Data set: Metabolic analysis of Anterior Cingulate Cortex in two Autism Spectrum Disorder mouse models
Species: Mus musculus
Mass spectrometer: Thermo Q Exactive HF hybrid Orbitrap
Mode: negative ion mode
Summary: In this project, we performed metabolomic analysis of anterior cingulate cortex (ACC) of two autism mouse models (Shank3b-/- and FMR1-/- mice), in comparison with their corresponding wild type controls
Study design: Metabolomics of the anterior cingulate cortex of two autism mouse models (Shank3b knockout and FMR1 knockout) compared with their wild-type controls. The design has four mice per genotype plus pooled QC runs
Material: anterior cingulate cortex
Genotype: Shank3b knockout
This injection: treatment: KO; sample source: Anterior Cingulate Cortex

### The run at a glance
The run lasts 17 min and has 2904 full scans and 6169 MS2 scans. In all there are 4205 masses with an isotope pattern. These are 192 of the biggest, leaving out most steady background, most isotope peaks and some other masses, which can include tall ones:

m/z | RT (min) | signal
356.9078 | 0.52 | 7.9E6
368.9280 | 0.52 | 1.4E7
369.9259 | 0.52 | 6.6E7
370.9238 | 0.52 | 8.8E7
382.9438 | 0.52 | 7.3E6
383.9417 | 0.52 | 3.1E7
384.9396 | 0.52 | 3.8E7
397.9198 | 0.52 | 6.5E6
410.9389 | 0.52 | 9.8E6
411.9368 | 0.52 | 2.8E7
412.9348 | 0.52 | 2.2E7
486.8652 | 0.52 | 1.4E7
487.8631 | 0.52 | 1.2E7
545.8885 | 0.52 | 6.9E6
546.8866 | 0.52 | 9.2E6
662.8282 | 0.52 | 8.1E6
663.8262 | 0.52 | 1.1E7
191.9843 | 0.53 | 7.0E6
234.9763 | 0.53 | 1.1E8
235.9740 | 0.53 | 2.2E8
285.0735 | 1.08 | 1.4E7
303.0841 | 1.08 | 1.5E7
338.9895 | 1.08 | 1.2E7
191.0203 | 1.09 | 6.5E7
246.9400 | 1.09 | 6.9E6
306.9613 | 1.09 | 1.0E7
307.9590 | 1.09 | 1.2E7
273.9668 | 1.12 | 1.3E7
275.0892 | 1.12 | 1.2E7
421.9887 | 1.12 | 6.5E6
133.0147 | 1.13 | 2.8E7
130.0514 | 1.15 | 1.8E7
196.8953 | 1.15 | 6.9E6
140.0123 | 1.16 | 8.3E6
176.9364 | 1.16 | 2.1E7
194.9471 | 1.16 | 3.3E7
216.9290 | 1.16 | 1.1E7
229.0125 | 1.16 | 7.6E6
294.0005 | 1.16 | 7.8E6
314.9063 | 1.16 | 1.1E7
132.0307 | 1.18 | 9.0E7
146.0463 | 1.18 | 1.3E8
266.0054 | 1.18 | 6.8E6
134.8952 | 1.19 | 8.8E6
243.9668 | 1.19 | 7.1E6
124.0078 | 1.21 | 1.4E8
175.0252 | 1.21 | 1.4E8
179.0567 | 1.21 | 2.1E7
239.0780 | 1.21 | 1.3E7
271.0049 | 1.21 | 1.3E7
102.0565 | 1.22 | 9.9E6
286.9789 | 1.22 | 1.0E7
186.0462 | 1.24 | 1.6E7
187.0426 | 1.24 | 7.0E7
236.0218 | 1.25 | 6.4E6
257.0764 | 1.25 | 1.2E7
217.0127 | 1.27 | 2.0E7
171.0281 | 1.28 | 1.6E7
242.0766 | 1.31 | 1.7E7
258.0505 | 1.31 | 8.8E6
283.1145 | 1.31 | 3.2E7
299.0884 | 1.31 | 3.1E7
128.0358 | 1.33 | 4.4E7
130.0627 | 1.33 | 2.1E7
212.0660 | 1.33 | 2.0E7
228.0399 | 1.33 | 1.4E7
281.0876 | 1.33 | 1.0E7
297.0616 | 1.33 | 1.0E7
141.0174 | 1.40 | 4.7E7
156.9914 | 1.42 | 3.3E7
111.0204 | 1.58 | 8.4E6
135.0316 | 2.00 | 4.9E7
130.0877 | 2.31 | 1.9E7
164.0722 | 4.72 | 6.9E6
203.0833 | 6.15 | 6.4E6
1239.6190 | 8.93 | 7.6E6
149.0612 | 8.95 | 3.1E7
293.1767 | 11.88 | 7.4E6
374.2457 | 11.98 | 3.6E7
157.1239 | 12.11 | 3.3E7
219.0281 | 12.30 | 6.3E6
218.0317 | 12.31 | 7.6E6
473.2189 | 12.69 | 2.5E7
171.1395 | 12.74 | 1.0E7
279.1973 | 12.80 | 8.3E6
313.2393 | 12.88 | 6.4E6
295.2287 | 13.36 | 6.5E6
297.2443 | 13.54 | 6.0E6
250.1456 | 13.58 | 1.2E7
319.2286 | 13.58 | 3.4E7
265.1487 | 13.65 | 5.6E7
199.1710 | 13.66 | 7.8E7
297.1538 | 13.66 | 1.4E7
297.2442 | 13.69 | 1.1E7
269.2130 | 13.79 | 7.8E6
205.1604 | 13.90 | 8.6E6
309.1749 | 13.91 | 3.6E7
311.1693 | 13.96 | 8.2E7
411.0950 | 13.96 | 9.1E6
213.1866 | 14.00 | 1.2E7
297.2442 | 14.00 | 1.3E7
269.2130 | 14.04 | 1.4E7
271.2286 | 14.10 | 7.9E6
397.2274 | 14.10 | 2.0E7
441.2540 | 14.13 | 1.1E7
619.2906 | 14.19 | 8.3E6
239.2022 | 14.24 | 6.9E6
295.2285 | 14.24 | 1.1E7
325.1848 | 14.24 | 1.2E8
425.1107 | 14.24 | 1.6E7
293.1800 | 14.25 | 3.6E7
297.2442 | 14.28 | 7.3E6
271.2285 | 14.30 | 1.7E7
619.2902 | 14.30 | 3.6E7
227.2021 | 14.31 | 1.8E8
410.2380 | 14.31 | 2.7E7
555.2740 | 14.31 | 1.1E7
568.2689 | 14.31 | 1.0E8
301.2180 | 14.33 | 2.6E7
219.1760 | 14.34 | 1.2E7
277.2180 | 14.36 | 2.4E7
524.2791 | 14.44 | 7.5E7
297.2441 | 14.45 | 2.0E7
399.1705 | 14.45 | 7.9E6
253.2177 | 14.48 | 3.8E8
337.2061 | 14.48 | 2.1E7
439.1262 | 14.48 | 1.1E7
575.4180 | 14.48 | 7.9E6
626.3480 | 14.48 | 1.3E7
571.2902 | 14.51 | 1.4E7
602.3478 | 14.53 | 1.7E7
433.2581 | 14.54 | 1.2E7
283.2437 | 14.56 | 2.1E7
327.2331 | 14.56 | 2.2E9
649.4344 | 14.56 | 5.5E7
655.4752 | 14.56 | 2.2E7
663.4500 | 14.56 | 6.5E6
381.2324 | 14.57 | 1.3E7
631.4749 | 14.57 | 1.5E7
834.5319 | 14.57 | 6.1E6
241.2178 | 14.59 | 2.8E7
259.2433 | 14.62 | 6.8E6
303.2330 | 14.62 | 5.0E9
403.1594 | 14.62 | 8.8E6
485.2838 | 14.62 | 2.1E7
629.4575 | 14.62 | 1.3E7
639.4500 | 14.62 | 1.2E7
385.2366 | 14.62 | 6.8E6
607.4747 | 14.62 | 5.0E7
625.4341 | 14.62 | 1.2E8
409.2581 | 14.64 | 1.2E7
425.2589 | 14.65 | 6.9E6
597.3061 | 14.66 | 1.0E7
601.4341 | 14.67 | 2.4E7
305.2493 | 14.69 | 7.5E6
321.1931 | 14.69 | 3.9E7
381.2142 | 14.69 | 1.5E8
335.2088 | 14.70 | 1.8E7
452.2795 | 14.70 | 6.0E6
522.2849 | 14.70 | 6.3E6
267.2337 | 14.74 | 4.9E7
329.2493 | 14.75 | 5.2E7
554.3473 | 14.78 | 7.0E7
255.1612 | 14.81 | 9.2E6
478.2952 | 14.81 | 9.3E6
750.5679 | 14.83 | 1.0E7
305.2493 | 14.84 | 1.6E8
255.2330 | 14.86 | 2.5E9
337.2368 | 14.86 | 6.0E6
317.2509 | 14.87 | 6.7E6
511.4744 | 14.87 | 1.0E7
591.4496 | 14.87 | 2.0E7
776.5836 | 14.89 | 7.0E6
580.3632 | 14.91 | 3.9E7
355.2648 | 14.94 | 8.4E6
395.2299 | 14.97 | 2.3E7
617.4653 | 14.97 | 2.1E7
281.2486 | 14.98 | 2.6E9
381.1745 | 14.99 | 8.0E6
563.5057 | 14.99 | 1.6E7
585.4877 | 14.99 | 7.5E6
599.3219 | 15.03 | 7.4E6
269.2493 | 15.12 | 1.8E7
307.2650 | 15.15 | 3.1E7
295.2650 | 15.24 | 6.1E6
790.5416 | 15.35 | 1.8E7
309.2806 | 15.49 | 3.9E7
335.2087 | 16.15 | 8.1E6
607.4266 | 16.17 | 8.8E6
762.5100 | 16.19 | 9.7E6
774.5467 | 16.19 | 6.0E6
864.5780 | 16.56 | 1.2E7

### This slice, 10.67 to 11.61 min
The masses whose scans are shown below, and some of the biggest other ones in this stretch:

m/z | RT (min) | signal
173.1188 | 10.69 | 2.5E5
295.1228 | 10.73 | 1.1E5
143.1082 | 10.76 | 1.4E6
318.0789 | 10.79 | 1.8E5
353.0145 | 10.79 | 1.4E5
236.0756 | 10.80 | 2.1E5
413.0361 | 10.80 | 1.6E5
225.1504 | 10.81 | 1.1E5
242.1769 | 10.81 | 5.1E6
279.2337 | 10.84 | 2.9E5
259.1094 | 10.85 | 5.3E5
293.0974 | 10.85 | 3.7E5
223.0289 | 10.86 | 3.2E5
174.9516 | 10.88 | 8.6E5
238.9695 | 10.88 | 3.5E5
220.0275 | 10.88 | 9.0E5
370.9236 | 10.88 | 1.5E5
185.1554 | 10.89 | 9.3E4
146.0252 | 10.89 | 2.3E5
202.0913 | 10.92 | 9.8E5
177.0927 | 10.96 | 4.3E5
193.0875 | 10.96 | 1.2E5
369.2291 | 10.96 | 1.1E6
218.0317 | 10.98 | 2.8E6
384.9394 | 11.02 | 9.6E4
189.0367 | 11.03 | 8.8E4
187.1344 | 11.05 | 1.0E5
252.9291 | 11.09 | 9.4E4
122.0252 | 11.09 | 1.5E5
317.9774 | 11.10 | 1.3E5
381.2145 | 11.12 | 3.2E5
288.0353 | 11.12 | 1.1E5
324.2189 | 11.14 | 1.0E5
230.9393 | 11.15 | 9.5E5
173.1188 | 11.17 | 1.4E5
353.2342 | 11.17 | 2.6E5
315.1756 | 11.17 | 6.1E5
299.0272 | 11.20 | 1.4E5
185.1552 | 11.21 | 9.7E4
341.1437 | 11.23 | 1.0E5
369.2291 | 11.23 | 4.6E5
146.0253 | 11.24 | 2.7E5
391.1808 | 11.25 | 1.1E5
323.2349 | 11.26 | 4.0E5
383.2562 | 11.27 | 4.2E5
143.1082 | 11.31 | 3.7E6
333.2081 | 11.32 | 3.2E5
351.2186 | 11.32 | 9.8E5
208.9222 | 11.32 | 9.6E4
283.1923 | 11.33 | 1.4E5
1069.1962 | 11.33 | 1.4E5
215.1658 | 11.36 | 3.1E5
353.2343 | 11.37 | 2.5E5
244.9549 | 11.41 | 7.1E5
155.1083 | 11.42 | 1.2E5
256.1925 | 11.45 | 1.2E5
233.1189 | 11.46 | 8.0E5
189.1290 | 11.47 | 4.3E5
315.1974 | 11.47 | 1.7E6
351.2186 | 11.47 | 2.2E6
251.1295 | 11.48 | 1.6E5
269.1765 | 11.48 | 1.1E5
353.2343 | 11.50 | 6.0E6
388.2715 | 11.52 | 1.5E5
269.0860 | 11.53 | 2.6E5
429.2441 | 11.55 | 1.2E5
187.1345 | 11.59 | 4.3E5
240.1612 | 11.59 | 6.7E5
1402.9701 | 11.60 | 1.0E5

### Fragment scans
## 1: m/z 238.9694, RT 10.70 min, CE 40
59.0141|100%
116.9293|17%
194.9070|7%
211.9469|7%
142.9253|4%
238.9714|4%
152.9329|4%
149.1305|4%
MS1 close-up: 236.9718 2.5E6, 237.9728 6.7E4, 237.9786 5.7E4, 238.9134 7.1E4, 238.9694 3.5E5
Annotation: Ranked ion formulas (unconfirmed): C6H7O6S2- 0.44. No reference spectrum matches.

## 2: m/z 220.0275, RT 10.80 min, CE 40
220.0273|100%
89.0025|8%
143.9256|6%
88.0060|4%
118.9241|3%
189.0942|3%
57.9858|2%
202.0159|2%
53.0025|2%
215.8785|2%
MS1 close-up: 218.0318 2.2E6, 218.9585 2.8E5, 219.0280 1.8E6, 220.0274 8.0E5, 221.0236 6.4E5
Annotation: Reads as inorganic or metal-containing ion. This scan alone may not settle the call. Estimated probability 0.78.

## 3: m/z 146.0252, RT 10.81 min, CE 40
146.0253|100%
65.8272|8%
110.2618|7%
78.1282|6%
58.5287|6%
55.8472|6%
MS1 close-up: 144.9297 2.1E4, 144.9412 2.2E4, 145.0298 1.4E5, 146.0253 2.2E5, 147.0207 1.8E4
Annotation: Tentative composition C8H4NO2-. This scan alone may not settle the call.

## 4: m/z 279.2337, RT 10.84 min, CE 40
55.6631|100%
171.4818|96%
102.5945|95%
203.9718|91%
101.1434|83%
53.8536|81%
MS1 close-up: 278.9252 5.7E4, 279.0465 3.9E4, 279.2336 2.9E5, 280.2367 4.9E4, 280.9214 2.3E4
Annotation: The ion is C18H31O2-. This scan alone may not settle the call. Much of the strong signal is not assigned to this ion.

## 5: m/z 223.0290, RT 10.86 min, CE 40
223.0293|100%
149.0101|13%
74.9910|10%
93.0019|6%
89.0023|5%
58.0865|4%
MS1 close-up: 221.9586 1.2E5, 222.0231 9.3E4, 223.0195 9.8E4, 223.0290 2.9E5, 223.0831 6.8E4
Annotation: Tentative composition C7H11O6S-. This scan alone may not settle the call. Estimated probability 0.85.
Peaks:
m/z 74.9910 C2H3OS- (C5H8O5 lost)
m/z 93.0019 C2H5O2S- (C5H6O4 lost)
m/z 149.0101 C4H5O6- (C3H6S lost)
m/z 223.0293 C7H11O6S- (precursor)

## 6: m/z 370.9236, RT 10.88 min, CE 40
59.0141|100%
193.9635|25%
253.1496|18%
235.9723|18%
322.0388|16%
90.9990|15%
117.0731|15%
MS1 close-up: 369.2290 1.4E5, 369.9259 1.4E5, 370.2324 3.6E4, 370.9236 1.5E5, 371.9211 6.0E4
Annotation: Reads as inorganic or metal-containing ion. This scan alone may not settle the call. Estimated probability 0.78.

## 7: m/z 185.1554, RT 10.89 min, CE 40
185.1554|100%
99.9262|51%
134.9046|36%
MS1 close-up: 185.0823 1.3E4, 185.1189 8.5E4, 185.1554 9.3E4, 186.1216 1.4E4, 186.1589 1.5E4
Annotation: Tentative composition C11H21O2-. This scan alone may not settle the call. The spectrum may be mixed.

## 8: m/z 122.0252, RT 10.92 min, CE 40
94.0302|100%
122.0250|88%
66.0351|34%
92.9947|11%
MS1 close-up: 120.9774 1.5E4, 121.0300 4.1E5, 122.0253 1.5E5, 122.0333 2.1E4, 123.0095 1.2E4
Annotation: C6H4NO2-; most likely C6H5NO2 as [M-H]-. No structure assigned. Estimated probability 0.93.
Possible structures for C6H5NO2 [M-H]- (probability):
3-Hydroxyisonicotinaldehyde, O=Cc1ccncc1O: 0.10
4-oxo-1H-pyridine-2-carbaldehyde, O=Cc1cc(=O)cc[nH]1: 0.05
2-methylpyridine-3,4-dione, CC1=NC=CC(=O)C1=O: 0.05
5-hydroxypyridine-2-carbaldehyde, O=Cc1ccc(O)cn1: 0.03
none of these: 0.77
Peaks:
m/z 66.0351 C4H4N- (C2O2 lost)
m/z 94.0302 C5H4NO- (CO lost)
m/z 122.0250 C6H4NO2- (precursor)

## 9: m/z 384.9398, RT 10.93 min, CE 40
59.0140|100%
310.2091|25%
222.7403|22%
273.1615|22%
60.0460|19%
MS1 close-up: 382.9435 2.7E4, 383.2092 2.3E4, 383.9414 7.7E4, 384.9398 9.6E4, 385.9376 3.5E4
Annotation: No confident formula. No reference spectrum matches.

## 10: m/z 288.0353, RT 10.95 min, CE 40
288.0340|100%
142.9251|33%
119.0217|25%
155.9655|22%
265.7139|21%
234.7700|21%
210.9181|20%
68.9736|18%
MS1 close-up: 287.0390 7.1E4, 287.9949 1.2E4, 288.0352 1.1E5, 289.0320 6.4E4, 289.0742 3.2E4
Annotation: Reads as inorganic or metal-containing ion. Estimated probability 0.65.

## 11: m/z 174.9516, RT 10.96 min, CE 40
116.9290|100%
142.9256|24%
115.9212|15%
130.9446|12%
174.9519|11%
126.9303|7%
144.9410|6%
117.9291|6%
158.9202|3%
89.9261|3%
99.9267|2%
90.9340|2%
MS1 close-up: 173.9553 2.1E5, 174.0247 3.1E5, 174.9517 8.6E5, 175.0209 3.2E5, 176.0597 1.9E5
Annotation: Reads as inorganic or metal-containing ion. Estimated probability 0.80.

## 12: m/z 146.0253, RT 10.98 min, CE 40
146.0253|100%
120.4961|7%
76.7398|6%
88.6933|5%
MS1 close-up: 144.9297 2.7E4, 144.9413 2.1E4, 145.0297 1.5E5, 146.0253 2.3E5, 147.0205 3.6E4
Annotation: Tentative composition C8H4NO2-. This scan alone may not settle the call.

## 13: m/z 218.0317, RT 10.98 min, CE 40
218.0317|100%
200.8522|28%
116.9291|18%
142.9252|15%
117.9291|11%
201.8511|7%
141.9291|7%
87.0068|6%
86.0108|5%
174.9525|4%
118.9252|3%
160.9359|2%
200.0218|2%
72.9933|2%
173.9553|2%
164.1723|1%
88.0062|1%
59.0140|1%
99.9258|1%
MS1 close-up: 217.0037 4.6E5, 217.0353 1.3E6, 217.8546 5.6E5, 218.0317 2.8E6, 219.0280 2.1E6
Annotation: Reads as inorganic or metal-containing ion. Estimated probability 0.80.

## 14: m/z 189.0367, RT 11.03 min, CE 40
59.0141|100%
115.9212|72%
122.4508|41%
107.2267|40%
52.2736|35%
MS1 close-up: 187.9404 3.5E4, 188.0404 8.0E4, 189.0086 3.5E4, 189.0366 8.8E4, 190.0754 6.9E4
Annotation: Reads as inorganic or metal-containing ion. This scan alone may not settle the call. Estimated probability 0.78.

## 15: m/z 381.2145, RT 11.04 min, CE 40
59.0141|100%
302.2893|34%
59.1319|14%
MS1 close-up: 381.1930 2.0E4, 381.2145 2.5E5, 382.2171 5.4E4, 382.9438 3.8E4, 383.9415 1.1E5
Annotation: Tentative composition C17H33O9-. This scan alone may not settle the call. Estimated probability 0.82.
Peaks:
m/z 59.0141 C2H3O2-

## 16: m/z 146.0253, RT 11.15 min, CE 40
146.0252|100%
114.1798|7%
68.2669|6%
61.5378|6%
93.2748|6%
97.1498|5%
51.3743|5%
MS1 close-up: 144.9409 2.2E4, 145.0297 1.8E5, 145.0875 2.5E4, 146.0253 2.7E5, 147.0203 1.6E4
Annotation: Tentative composition C8H4NO2-. This scan alone may not settle the call.

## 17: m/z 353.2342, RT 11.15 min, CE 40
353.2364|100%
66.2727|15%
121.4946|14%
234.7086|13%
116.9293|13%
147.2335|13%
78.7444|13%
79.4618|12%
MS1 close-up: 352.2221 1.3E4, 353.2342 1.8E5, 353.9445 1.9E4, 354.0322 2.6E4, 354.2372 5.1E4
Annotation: Tentative composition C20H33O5-. This scan alone may not settle the call.

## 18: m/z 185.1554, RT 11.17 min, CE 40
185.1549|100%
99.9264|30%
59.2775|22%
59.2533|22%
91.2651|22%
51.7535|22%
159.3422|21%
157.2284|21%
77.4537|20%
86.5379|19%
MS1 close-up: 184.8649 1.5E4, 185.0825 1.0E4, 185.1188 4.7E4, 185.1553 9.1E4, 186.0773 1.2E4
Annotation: The ion is C11H21O2-. This scan alone may not settle the call. Much of the strong signal is not assigned to this ion.

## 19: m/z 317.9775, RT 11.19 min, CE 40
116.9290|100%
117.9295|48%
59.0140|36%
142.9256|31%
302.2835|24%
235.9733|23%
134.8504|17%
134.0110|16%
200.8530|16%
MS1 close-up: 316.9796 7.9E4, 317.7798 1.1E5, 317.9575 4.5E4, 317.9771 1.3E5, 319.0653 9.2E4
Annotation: Reads as inorganic or metal-containing ion. Estimated probability 0.80. The spectrum may be mixed.

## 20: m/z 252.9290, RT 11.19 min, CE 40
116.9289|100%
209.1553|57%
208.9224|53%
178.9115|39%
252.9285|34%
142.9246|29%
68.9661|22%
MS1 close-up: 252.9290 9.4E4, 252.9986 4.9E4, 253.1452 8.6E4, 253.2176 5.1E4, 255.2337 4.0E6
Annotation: Reads as inorganic or metal-containing ion. Estimated probability 0.80. The spectrum may be mixed.

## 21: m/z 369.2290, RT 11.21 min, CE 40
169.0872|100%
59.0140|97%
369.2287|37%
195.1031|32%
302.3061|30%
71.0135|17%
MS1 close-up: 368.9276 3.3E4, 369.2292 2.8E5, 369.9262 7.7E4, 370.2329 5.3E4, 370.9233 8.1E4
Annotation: [M-H]- of C20H34O6; best candidate, uncertain: TXB2, CCCCCC(O)C=CC1OC(O)CC(O)C1CC=CCCCC(=O)O. Estimated probability 0.55.
Possible structures for C20H34O6 [M-H]- (probability):
TXB2, CCCCCC(O)C=CC1OC(O)CC(O)C1CC=CCCCC(=O)O: 0.55
CCCCCC(O)C1CC(O)C(C=CC(O)CC=CCCCC(=O)O)O1: 0.04
none of these: 0.41
Peaks:
m/z 59.0140 C2H3O2-
m/z 71.0135 C3H3O2-
m/z 169.0872 C9H13O3-
m/z 195.1031 C11H15O3- (C9H18O3 lost)
m/z 369.2287 C20H33O6- (precursor)

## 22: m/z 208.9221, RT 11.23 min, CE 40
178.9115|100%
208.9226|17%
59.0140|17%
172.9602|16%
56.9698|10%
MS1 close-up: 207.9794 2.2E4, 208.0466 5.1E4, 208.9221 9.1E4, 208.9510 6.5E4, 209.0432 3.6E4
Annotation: Reads as inorganic or metal-containing ion. This scan alone may not settle the call. Estimated probability 0.78. The spectrum may be mixed.

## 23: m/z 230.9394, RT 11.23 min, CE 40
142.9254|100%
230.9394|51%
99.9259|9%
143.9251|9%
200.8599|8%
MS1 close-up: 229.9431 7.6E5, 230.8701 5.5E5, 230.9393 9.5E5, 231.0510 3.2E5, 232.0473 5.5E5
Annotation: Reads as inorganic or metal-containing ion. Estimated probability 0.80.

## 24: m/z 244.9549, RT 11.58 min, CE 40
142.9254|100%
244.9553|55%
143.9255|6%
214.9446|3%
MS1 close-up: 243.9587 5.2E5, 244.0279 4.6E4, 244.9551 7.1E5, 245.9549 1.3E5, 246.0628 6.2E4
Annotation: Level 4: C5H6BrF3N2O | [M-H]-.
Peaks:
m/z 142.9254 C3BrN2-
m/z 244.9553 C5H5BrF3N2O- (precursor)

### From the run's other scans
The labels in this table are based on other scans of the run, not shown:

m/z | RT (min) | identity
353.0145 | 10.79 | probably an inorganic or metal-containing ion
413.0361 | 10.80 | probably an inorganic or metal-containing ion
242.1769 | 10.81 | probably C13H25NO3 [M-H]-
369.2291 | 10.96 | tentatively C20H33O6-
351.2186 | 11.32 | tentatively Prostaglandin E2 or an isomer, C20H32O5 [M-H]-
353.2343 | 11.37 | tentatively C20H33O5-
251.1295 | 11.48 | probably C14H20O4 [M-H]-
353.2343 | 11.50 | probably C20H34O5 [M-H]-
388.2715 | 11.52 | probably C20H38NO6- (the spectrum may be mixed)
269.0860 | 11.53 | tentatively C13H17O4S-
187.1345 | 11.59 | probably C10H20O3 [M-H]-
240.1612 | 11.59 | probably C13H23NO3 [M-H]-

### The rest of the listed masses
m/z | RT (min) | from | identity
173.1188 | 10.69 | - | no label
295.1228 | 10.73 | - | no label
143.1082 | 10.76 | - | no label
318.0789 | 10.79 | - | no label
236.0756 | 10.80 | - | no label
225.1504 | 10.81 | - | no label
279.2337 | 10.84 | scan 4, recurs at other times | probably C18H31O2- (the spectrum may be mixed) (perhaps background, or a peak's tail)
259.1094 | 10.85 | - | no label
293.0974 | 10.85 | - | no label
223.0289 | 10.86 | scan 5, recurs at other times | tentatively C7H11O6S- (perhaps background, or a peak's tail)
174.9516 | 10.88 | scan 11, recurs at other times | probably an inorganic or metal-containing ion (perhaps background, or a peak's tail)
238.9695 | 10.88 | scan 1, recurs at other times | no label (perhaps background, or a peak's tail)
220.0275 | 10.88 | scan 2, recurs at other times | probably an inorganic or metal-containing ion (perhaps background, or a peak's tail)
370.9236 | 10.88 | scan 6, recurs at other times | probably an inorganic or metal-containing ion (perhaps background, or a peak's tail)
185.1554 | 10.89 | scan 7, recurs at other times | tentatively C11H21O2- (the spectrum may be mixed) (perhaps background, or a peak's tail)
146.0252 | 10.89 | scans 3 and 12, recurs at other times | tentatively C8H4NO2- (perhaps background, or a peak's tail)
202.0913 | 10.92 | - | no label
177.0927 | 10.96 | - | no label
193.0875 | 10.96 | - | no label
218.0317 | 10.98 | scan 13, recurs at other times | probably an inorganic or metal-containing ion (perhaps background, or a peak's tail)
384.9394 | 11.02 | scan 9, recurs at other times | no label (perhaps background, or a peak's tail)
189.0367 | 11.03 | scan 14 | probably an inorganic or metal-containing ion
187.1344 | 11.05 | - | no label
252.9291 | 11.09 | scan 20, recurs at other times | probably an inorganic or metal-containing ion (perhaps background, or a peak's tail)
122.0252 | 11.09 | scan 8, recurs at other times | probably C6H5NO2 [M-H]- (perhaps background, or a peak's tail)
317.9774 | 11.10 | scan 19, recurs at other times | probably an inorganic or metal-containing ion (perhaps background, or a peak's tail)
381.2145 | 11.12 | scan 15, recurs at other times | tentatively C17H33O9- (perhaps background, or a peak's tail)
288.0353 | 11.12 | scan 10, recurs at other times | probably an inorganic or metal-containing ion (perhaps background, or a peak's tail)
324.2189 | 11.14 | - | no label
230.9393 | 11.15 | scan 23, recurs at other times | probably an inorganic or metal-containing ion (perhaps background, or a peak's tail)
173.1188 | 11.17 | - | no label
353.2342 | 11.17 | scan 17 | tentatively C20H33O5-
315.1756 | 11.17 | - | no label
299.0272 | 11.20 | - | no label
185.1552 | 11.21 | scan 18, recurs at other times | probably C11H21O2- (the spectrum may be mixed) (perhaps background, or a peak's tail)
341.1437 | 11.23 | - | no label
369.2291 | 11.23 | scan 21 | tentatively TXB2, C20H34O6 [M-H]-
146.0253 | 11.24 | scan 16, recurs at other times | tentatively C8H4NO2- (perhaps background, or a peak's tail)
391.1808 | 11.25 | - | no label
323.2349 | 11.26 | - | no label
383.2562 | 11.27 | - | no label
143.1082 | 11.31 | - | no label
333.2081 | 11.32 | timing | probably [M-H-H2O]- of the molecule that gives 351.2186 (tentatively Prostaglandin E2 or an isomer)
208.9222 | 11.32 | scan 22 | probably an inorganic or metal-containing ion
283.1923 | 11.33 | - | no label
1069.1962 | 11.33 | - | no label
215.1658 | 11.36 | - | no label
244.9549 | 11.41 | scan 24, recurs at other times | probably C5H6BrF3N2O [M-H]- (perhaps background, or a peak's tail)
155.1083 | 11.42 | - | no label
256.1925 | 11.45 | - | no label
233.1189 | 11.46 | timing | probably [M-H-H2O]- of the molecule that gives 251.1295 (C14H20O4)
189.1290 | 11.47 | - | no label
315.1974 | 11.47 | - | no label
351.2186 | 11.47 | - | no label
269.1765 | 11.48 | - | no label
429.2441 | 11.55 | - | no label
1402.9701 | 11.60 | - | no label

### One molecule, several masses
- At 11.32 min, 2 masses probably come from one molecule, tentatively Prostaglandin E2 or an isomer (C20H32O5): 351.2186 [M-H]- and 333.2081 [M-H-H2O]-.
- At 11.48 min, 2 masses probably come from one molecule, C14H20O4: 251.1295 [M-H]- and 233.1189 [M-H-H2O]-.